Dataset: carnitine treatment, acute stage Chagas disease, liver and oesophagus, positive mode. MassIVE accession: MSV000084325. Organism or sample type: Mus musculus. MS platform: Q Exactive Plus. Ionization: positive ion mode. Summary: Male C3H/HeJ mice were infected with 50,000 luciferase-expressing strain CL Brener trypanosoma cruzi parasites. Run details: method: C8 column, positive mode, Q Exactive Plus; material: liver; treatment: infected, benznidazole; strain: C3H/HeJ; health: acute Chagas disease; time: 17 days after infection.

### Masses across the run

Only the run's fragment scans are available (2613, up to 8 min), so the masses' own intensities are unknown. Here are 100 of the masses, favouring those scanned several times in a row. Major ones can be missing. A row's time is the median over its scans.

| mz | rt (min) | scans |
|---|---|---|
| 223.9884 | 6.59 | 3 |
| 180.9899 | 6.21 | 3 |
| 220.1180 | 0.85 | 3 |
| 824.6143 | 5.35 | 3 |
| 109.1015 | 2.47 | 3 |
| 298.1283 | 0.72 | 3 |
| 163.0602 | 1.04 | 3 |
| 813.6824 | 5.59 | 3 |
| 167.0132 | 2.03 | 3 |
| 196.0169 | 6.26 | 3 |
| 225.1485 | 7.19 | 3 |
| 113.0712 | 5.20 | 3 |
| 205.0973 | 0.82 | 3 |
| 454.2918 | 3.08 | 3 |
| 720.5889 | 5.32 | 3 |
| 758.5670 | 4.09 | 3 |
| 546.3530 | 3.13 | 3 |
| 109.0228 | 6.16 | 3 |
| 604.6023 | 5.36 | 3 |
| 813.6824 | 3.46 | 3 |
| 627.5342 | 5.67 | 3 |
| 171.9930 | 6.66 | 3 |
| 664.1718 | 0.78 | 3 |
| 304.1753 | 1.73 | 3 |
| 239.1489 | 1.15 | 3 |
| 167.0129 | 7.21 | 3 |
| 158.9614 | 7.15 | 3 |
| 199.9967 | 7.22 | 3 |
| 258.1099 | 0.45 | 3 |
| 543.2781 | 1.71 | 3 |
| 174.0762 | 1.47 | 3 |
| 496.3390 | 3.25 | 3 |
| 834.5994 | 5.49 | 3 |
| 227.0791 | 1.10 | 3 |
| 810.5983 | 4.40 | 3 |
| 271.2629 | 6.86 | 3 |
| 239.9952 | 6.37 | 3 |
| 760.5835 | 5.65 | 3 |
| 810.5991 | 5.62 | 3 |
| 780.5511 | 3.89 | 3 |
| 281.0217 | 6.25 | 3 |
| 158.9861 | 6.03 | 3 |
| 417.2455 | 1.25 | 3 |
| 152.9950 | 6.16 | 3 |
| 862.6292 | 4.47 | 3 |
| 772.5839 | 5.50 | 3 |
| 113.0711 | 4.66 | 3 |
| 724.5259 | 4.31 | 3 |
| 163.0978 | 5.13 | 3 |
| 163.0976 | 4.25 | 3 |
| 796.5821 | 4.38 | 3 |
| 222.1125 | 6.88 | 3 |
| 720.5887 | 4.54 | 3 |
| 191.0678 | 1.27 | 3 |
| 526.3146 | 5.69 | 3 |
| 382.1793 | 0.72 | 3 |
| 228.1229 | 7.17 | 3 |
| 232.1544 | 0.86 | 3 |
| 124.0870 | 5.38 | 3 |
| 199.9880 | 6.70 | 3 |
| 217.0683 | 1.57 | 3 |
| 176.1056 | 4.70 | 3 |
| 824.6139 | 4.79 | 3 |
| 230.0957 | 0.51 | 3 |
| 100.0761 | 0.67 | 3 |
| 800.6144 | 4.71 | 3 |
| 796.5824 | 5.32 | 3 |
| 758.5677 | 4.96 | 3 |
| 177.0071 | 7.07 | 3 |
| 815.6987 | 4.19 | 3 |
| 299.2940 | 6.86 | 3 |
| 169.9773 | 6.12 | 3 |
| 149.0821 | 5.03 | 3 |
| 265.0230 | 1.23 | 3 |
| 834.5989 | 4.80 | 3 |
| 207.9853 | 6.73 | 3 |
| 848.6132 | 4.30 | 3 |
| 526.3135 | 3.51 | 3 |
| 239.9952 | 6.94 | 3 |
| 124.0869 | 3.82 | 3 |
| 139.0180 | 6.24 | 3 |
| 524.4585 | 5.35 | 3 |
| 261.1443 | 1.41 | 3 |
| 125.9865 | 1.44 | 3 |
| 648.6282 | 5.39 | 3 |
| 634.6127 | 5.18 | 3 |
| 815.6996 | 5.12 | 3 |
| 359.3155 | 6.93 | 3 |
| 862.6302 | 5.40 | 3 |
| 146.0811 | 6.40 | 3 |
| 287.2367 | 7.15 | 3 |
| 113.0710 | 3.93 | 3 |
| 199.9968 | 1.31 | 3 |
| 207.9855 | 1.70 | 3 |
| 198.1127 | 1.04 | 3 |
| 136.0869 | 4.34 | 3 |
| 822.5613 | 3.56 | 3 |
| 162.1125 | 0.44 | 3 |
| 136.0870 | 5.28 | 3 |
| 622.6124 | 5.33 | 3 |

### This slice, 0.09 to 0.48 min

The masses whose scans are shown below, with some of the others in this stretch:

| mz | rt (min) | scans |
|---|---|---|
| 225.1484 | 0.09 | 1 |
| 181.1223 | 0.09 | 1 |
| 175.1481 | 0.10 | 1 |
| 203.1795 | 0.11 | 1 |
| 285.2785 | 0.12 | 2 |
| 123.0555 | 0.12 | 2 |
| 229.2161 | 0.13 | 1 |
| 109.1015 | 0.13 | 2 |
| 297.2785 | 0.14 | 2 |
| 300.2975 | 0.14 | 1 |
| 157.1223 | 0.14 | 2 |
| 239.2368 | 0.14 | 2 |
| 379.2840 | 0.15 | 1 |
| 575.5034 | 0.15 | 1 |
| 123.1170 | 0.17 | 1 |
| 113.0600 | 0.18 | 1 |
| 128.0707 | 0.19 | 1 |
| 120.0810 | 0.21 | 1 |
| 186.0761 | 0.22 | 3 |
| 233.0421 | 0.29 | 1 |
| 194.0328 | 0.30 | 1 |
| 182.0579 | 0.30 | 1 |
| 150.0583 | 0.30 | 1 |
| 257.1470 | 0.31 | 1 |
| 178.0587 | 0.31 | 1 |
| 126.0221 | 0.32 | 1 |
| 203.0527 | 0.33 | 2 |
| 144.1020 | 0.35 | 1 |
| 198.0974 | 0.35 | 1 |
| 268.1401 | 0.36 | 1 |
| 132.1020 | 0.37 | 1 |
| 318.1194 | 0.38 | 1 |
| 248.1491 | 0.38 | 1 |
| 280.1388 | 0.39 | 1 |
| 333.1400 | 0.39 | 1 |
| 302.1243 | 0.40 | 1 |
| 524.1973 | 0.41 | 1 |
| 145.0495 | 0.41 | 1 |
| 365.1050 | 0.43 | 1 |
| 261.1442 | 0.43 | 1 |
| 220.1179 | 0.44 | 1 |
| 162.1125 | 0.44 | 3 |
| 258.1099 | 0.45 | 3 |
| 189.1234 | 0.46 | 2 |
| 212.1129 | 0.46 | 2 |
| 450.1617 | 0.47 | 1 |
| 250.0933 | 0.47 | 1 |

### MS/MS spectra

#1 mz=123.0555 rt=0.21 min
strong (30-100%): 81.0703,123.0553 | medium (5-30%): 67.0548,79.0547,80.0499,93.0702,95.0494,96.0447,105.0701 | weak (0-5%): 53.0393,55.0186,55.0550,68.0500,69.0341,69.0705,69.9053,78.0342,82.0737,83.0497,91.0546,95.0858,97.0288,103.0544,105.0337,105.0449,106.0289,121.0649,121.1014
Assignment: The ion is C6H7N2O+.

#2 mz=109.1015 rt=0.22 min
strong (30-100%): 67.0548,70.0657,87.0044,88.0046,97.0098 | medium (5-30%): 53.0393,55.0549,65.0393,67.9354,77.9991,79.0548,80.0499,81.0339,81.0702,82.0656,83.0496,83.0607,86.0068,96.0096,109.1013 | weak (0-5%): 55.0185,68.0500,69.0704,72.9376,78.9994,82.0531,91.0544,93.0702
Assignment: Neutral losses: C2H4 to 81.0702, C3H6 to 67.0548. Fragments with one fitting formula: 81.0702 C6H9+, 79.0548 C6H7+, 67.0548 C5H7+, 65.0393 C5H5+, 55.0549 C4H7+, 53.0393 C4H5+.

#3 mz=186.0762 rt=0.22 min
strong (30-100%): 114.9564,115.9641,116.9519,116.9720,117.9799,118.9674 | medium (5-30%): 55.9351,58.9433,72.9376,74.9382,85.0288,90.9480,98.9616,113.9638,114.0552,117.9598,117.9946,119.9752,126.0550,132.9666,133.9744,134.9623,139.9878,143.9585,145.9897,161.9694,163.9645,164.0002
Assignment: The ion is C8H12NO4+. A better scan would help confirm this. Much of the strong signal is not assigned to this ion.

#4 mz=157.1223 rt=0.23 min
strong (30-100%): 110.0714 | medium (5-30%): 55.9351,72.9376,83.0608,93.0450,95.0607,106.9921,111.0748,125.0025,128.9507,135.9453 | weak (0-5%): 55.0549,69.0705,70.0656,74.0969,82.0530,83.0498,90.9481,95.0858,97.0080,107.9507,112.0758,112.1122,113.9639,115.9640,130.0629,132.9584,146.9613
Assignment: Tentative composition C9H17O2+. A better scan would help confirm this.

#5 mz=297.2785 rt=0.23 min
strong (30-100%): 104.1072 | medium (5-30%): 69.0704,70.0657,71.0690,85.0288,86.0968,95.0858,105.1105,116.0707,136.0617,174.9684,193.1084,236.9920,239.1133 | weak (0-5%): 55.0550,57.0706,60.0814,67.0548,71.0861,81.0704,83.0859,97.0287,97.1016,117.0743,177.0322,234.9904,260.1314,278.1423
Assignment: Fragments with one fitting formula: 95.0858 C7H11+, 86.0968 C5H12N+, 85.0288 C4H5O2+, 70.0657 C4H8N+, 69.0704 C5H9+. Often a marker: 86.0968 (leucine or isoleucine immonium), 70.0657 (proline immonium); isomers are possible.

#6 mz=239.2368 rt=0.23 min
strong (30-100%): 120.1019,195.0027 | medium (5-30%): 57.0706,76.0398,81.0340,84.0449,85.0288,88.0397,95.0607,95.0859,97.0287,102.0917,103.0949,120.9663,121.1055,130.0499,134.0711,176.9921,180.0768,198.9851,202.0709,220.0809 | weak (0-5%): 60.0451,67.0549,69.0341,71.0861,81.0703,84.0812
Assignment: The ion is C16H31O+. A better scan would help confirm this. Much of the strong signal is not assigned to this ion.

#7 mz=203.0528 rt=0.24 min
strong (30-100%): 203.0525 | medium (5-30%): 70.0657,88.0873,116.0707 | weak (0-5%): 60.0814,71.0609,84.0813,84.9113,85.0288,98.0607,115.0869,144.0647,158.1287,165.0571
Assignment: Fragments with one fitting formula: 71.0609 C3H7N2+.

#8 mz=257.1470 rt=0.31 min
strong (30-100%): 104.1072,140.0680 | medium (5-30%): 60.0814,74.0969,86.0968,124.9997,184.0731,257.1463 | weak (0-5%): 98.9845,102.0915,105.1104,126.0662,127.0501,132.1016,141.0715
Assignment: The ion is C10H22N2NaO4+. (p = 0.93). Likely class: Carboxylic acids and derivatives.
Fragment ions: 257.1463 = precursor | 140.0680 = C5H11NNaO2+ (C5H11NO2 lost) | 104.1072 = C5H14NO+ (C5H8NNaO3 lost) | 86.0968 = C5H12N+ (C5H10NNaO4 lost) | 74.0969 = C4H12N+ (C6H10NNaO4 lost) | 60.0814 = C3H10N+ (C7H12NNaO4 lost)

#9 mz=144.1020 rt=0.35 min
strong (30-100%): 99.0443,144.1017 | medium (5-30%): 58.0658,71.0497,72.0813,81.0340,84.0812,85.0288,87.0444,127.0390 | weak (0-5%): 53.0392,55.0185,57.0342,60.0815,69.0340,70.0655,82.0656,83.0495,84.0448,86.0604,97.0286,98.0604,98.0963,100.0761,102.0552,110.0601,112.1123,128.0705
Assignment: Tentative composition C7H14NO2+. (p = 0.83).
Fragment ions: 144.1017 = precursor | 128.0705 = C6H10NO2+ (CH4 lost) | 110.0601 = C6H8NO+ | 102.0552 = C4H8NO2+ (C3H6 lost) | 100.0761 = C5H10NO+ (C2H4O lost) | 99.0443 = C5H7O2+ (C2H7N lost) | 98.0963 = C6H12N+ (CH2O2 lost) | 98.0604 = C5H8NO+ (C2H6O lost) | 87.0444 = C4H7O2+ (C3H7N lost) | 86.0604 = C4H8NO+ (C3H6O lost) | 85.0288 = C4H5O2+ (C3H9N lost) | 84.0812 = C5H10N+ (C2H4O2 lost) | 84.0448 = C4H6NO+ (C3H8O lost) | 83.0495 = C5H7O+ (C2H7NO lost) | 82.0656 = C5H8N+ (C2H6O2 lost) | 81.0340 = C5H5O+ | 72.0813 = C4H10N+ (C3H4O2 lost) | 71.0497 = C4H7O+ (C3H7NO lost) | 70.0655 = C4H8N+ (C3H6O2 lost) | 69.0340 = C4H5O+ (C3H9NO lost) | 60.0815 = C3H10N+ (C4H4O2 lost) | 58.0658 = C3H8N+ (C4H6O2 lost) | 57.0342 = C3H5O+ (C4H9NO lost) | 55.0185 = C3H3O+ (C4H11NO lost) | 53.0392 = C4H5+ (C3H9NO2 lost)

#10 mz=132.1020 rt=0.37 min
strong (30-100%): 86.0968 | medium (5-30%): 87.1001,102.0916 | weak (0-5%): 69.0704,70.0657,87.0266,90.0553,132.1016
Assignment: Ion C6H14NO2+, likely [M+H]+ of C6H13NO2; structure open. (p = 0.97). Likely class: Carboxylic acids and derivatives.
Fragment ions: 132.1016 = precursor | 102.0916 = C5H12NO+ (CH2O lost) | 86.0968 = C5H12N+ (CH2O2 lost) | 70.0657 = C4H8N+ (C2H6O2 lost) | 69.0704 = C5H9+ (CH5NO2 lost)
Ranked candidates for C6H13NO2 [M+H]+: Leucine, CC(C)CC(N)C(=O)O 0.23 | Isoleucine, CCC(C)C(N)C(=O)O 0.05 | not listed 0.72

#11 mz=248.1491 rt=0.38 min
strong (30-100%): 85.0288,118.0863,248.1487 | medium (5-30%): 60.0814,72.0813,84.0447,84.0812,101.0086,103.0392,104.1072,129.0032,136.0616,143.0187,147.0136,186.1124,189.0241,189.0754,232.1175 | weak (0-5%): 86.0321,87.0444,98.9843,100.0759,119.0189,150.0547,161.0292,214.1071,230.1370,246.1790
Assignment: Lipid: CAR 4:0;O (C11H21NO5, [M+H]+). Only the carbons, unsaturation and extra oxygens of the chain are known.
Fragment ions: 248.1487 = precursor | 232.1175 = C10H18NO5+ (CH4 lost) | 189.0754 = C8H13O5+ (C3H9N lost) | 186.1124 = C9H16NO3+ (C2H6O2 lost) | 150.0547 = C8H8NO2+ | 136.0616 = C4H10NO4+ (C7H12O lost) | 118.0863 = C5H12NO2+ (C6H10O3 lost) | 104.1072 = C5H14NO+ (C6H8O4 lost) | 103.0392 = C4H7O3+ (C7H15NO2 lost) | 100.0759 = C5H10NO+ (C6H12O4 lost) | 85.0288 = C4H5O2+ (C7H17NO3 lost) | 84.0812 = C5H10N+ (C6H12O5 lost) | 84.0447 = C4H6NO+ (C7H16O4 lost) | 72.0813 = C4H10N+ (C7H12O5 lost) | 60.0814 = C3H10N+ (C8H12O5 lost)

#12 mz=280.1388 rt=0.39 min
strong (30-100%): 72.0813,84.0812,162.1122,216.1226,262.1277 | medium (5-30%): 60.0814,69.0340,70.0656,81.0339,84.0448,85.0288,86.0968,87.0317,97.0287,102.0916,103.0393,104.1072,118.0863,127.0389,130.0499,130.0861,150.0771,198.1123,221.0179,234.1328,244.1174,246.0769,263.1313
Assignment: Ion C11H22NO7+, likely [M+H]+ of C11H21NO7; structure open. (p = 0.97).
Fragment ions: 262.1277 = C11H20NO6+ (H2O lost) | 244.1174 = C11H18NO5+ (2 H2O lost) | 216.1226 = C10H18NO4+ (CH2O2 + H2O lost) | 198.1123 = C10H16NO3+ | 162.1122 = C7H16NO3+ (C4H6O4 lost) | 150.0771 = C5H12NO4+ (C6H10O3 lost) | 130.0861 = C6H12NO2+ (C5H10O5 lost) | 130.0499 = C5H8NO3+ (C6H14O4 lost) | 127.0389 = C6H7O3+ | 118.0863 = C5H12NO2+ (C6H10O5 lost) | 104.1072 = C5H14NO+ (C6H8O6 lost) | 103.0393 = C4H7O3+ (C7H15NO4 lost) | 102.0916 = C5H12NO+ (C6H10O6 lost) | 97.0287 = C5H5O2+ | 86.0968 = C5H12N+ (C6H10O7 lost) | 85.0288 = C4H5O2+ (C7H17NO5 lost) | 84.0812 = C5H10N+ (C6H12O7 lost) | 84.0448 = C4H6NO+ (C7H16O6 lost) | 81.0339 = C5H5O+ | 72.0813 = C4H10N+ | 70.0656 = C4H8N+ | 69.0340 = C4H5O+ | 60.0814 = C3H10N+
Ranked candidates for C11H21NO7 [M+H]+: N-(1-Deoxy-1-fructosyl)valine, CC(C)C(NCC1(O)OC(CO)C(O)C1O)C(=O)O 0.07 | CC(C)C(N)C(=O)OCC(=O)C(O)C(O)C(O)CO 0.07 | N-(1-deoxy-fructopyranos-1-yl)-valine betaine, CC(C)C(NCC1(O)OCC(O)C(O)C1O)C(=O)O 0.07 | CC(C)C(NCC(=O)C(O)C(O)C(O)CO)C(=O)O 0.06 | CC(C)C(N)C(=O)OCC1(O)OC(CO)C(O)C1O 0.03 | not listed 0.70

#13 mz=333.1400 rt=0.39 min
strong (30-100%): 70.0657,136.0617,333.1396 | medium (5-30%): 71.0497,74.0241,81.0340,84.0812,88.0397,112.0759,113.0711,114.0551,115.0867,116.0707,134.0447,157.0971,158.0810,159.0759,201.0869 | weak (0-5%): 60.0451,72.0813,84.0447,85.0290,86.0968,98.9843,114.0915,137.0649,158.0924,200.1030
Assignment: Ion C12H21N4O7+, likely [M+H]+ of C12H20N4O7; structure open. (p = 0.93). Likely class: Carboxylic acids and derivatives.
Fragment ions: 333.1396 = precursor | 201.0869 = C8H13N2O4+ (C4H8N2O3 lost) | 159.0759 = C6H11N2O3+ (C6H10N2O4 lost) | 158.0810 = C7H12NO3+ (C5H9N3O4 lost) | 157.0971 = C7H13N2O2+ (C5H8N2O5 lost) | 136.0617 = C4H10NO4+ (C8H11N3O3 lost) | 134.0447 = C4H8NO4+ (C8H13N3O3 lost) | 116.0707 = C5H10NO2+ | 115.0867 = C5H11N2O+ | 114.0551 = C5H8NO2+ | 113.0711 = C5H9N2O+ | 112.0759 = C6H10NO+ | 88.0397 = C3H6NO2+ | 86.0968 = C5H12N+ | 84.0812 = C5H10N+ | 84.0447 = C4H6NO+ | 81.0340 = C5H5O+ | 74.0241 = C2H4NO2+ | 72.0813 = C4H10N+ | 71.0497 = C4H7O+ | 70.0657 = C4H8N+
Ranked candidates for C12H20N4O7 [M+H]+: CC(=O)NC(CCCNC(=N)NC(CC(=O)O)C(=O)O)C(=O)O (in silico) 0.22 | not listed 0.78

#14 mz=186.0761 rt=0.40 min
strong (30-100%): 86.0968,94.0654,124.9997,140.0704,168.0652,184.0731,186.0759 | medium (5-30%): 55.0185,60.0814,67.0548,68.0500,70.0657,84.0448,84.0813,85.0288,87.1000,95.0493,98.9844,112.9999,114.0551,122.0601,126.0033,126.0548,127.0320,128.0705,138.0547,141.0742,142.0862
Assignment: Neutral losses: H2O to 168.0652, CH2O2 to 140.0704, CH2O2 + H2O to 122.0601. Fragments with one fitting formula: 114.0551 C5H8NO2+, 95.0493 C6H7O+, 94.0654 C6H8N+, 85.0288 C4H5O2+, 84.0813 C5H10N+, 84.0448 C4H6NO+, 70.0657 C4H8N+, 68.0500 C4H6N+, 67.0548 C5H7+, 60.0814 C3H10N+, 55.0185 C3H3O+. Often a marker: 70.0657 (proline immonium); isomers are possible.

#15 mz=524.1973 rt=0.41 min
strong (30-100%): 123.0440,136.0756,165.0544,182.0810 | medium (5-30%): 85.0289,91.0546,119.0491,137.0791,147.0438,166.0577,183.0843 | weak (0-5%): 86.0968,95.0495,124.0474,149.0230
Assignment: Fragments with one fitting formula: 91.0546 C7H7+, 85.0289 C4H5O2+.

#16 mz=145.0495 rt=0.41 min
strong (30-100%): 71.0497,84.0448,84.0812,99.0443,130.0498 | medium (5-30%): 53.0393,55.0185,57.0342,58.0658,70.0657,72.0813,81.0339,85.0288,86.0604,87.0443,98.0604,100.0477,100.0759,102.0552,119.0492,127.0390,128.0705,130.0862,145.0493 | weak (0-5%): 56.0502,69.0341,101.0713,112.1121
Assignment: Neutral losses: H2O to 127.0390, CH2O2 to 99.0443, C2H4O2 to 85.0288, C2H2O3 to 71.0497. Fragments with one fitting formula: 99.0443 C5H7O2+, 87.0443 C4H7O2+, 85.0288 C4H5O2+, 84.0448 C4H6NO+, 81.0339 C5H5O+, 71.0497 C4H7O+, 57.0342 C3H5O+, 55.0185 C3H3O+, 53.0393 C4H5+. Often a marker: 84.0448 (glutamate or glutamine fragment); isomers are possible.

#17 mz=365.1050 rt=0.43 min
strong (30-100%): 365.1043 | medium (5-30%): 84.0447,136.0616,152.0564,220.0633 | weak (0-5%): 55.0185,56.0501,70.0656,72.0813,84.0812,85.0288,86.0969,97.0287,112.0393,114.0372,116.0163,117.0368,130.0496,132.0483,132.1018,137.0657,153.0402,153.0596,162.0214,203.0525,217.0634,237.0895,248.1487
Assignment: Neutral losses: C6H10O5 to 203.0525. Fragments with one fitting formula: 130.0496 C5H8NO3+, 97.0287 C5H5O2+, 86.0969 C5H12N+, 85.0288 C4H5O2+, 84.0812 C5H10N+, 84.0447 C4H6NO+, 70.0656 C4H8N+, 56.0501 C3H6N+, 55.0185 C3H3O+. Often a marker: 84.0812 (lysine or pipecolate immonium), 84.0447 (glutamate or glutamine fragment), 70.0656 (proline immonium); isomers are possible.

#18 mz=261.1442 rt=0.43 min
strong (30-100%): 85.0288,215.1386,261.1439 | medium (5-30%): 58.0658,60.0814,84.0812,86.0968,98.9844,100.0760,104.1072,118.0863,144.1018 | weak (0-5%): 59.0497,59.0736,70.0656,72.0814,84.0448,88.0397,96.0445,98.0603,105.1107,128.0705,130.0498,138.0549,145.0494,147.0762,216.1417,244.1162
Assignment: The ion is C11H21N2O5+. (p = 0.99). Likely class: Carboxylic acids and derivatives.
Fragment ions: 261.1439 = precursor | 215.1386 = C10H19N2O3+ (CH2O2 lost) | 147.0762 = C5H11N2O3+ (C6H10O2 lost) | 145.0494 = C6H9O4+ (C5H12N2O lost) | 144.1018 = C7H14NO2+ (C4H7NO3 lost) | 138.0549 = C7H8NO2+ | 130.0498 = C5H8NO3+ (C6H13NO2 lost) | 118.0863 = C5H12NO2+ (C6H9NO3 lost) | 104.1072 = C5H14NO+ (C6H7NO4 lost) | 100.0760 = C5H10NO+ (C6H11NO4 lost) | 98.0603 = C5H8NO+ (C6H13NO4 lost) | 86.0968 = C5H12N+ (C6H9NO5 lost) | 85.0288 = C4H5O2+ (C7H16N2O3 lost) | 84.0812 = C5H10N+ (C6H11NO5 lost) | 84.0448 = C4H6NO+ (C7H15NO4 lost) | 72.0814 = C4H10N+ (C7H11NO5 lost) | 70.0656 = C4H8N+ (C7H13NO5 lost) | 60.0814 = C3H10N+ | 58.0658 = C3H8N+
Ranked candidates for C11H20N2O5 [M+H]+: gamma-Glu-Ile, CCC(C)C(NC(=O)CCC(N)C(=O)O)C(=O)O 0.11 | gamma-Glutamylleucine, CC(C)CC(NC(=O)CCC(N)C(=O)O)C(=O)O 0.05 | not listed 0.84

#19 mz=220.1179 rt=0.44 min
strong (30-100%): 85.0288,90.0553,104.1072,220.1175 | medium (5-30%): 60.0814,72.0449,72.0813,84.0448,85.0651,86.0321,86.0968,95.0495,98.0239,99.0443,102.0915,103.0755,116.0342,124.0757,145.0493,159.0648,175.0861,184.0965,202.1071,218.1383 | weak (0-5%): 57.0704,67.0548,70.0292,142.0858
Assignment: [M+H]+ of C9H17NO5; best candidate, uncertain: pantothenic acid, CC(C)(CO)C(O)C(=O)NCCC(=O)O. (p = 0.65). Likely class: Organooxygen compounds.
Fragment ions: 220.1175 = precursor | 202.1071 = C9H16NO4+ (H2O lost) | 184.0965 = C9H14NO3+ (2 H2O lost) | 159.0648 = C7H11O4+ (C2H7NO lost) | 145.0493 = C6H9O4+ (C3H9NO lost) | 142.0858 = C7H12NO2+ (C2H6O3 lost) | 124.0757 = C7H10NO+ | 116.0342 = C4H6NO3+ (C5H12O2 lost) | 104.1072 = C5H14NO+ (C4H4O4 lost) | 103.0755 = C5H11O2+ (C4H7NO3 lost) | 102.0915 = C5H12NO+ (C4H6O4 lost) | 99.0443 = C5H7O2+ (C4H11NO3 lost) | 98.0239 = C4H4NO2+ | 95.0495 = C6H7O+ | 90.0553 = C3H8NO2+ (C6H10O3 lost) | 86.0968 = C5H12N+ (C4H6O5 lost) | 85.0651 = C5H9O+ (C4H9NO4 lost) | 85.0288 = C4H5O2+ (C5H13NO3 lost) | 84.0448 = C4H6NO+ (C5H12O4 lost) | 72.0813 = C4H10N+ (C5H8O5 lost) | 72.0449 = C3H6NO+ (C6H12O4 lost) | 70.0292 = C3H4NO+ (C6H14O4 lost) | 67.0548 = C5H7+ (C4H11NO5 lost) | 60.0814 = C3H10N+ (C6H8O5 lost) | 57.0704 = C4H9+ (C5H9NO5 lost)
Ranked candidates for C9H17NO5 [M+H]+: pantothenic acid, CC(C)(CO)C(O)C(=O)NCCC(=O)O 0.65 | CC(C)(CO)C(O)C(=O)OCCC(N)=O 0.09 | 3-[(2,4-dihydroxy-4-methylpentanoyl)amino]propanoic acid, CC(C)(O)CC(O)C(=O)NCCC(=O)O 0.05 | 3-[(3,5-dihydroxy-3-methylpentanoyl)amino]propanoic acid, CC(O)(CCO)CC(=O)NCCC(=O)O 0.04 | not listed 0.17

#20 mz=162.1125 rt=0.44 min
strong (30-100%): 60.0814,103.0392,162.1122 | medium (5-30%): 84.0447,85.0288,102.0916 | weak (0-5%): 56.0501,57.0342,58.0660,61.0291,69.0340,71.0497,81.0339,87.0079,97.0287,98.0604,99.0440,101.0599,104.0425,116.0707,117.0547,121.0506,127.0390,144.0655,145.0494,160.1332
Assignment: The ion is C7H16NO3+. (p = 1.00).
Fragment ions: 162.1122 = precursor | 116.0707 = C5H10NO2+ (C2H6O lost) | 103.0392 = C4H7O3+ (C3H9N lost) | 102.0916 = C5H12NO+ (C2H4O2 lost) | 101.0599 = C5H9O2+ (C2H7NO lost) | 99.0440 = C5H7O2+ | 98.0604 = C5H8NO+ | 85.0288 = C4H5O2+ | 84.0447 = C4H6NO+ | 69.0340 = C4H5O+ | 60.0814 = C3H10N+ (C4H6O3 lost) | 57.0342 = C3H5O+ (C4H11NO2 lost) | 56.0501 = C3H6N+ (C4H10O3 lost)

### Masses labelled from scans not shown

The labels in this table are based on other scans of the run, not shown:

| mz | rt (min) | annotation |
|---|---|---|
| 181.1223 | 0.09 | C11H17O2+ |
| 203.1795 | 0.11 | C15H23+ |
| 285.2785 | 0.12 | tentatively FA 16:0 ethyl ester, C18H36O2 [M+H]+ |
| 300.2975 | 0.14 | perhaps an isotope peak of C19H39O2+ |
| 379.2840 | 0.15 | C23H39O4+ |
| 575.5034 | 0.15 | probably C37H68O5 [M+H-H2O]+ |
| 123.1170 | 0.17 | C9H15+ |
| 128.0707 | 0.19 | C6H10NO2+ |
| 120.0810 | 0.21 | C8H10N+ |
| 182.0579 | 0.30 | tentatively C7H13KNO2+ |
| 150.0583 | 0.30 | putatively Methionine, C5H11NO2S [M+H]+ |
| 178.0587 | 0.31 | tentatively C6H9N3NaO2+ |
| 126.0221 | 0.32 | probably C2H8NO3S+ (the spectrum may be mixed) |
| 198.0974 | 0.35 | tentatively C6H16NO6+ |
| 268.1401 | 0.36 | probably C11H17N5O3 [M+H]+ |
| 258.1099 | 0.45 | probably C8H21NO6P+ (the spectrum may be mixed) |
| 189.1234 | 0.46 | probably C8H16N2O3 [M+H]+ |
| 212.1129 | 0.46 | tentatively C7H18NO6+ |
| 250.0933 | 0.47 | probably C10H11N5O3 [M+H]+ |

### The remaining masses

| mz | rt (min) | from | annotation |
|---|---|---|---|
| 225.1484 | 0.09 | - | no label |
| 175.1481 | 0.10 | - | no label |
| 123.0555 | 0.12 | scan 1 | probably C6H7N2O+ |
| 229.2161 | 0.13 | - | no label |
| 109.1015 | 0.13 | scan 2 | no label |
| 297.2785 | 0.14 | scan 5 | no label |
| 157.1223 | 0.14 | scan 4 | tentatively C9H17O2+ |
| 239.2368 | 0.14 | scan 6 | probably C16H31O+ (the spectrum may be mixed) |
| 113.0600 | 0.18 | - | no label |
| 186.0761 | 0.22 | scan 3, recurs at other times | probably C8H12NO4+ (the spectrum may be mixed) (perhaps background, or a peak's tail) |
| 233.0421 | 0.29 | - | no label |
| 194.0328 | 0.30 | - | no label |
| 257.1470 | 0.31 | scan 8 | C10H22N2NaO4+ |
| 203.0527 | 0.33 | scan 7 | no label |
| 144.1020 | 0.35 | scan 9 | tentatively C7H14NO2+ |
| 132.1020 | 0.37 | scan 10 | probably C6H13NO2 [M+H]+ |
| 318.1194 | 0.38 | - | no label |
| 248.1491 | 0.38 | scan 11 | CAR 4:0;O, C11H21NO5 [M+H]+ |
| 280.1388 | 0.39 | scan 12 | probably C11H21NO7 [M+H]+ |
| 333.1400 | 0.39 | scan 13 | probably C12H20N4O7 [M+H]+ |
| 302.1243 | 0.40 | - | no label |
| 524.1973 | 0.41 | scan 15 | no label |
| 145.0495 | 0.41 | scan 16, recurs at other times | no label (perhaps background, or a peak's tail) |
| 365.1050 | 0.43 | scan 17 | no label |
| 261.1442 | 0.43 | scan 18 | C11H21N2O5+ |
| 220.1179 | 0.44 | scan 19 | tentatively pantothenic acid, C9H17NO5 [M+H]+ |
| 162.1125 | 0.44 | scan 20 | C7H16NO3+ |
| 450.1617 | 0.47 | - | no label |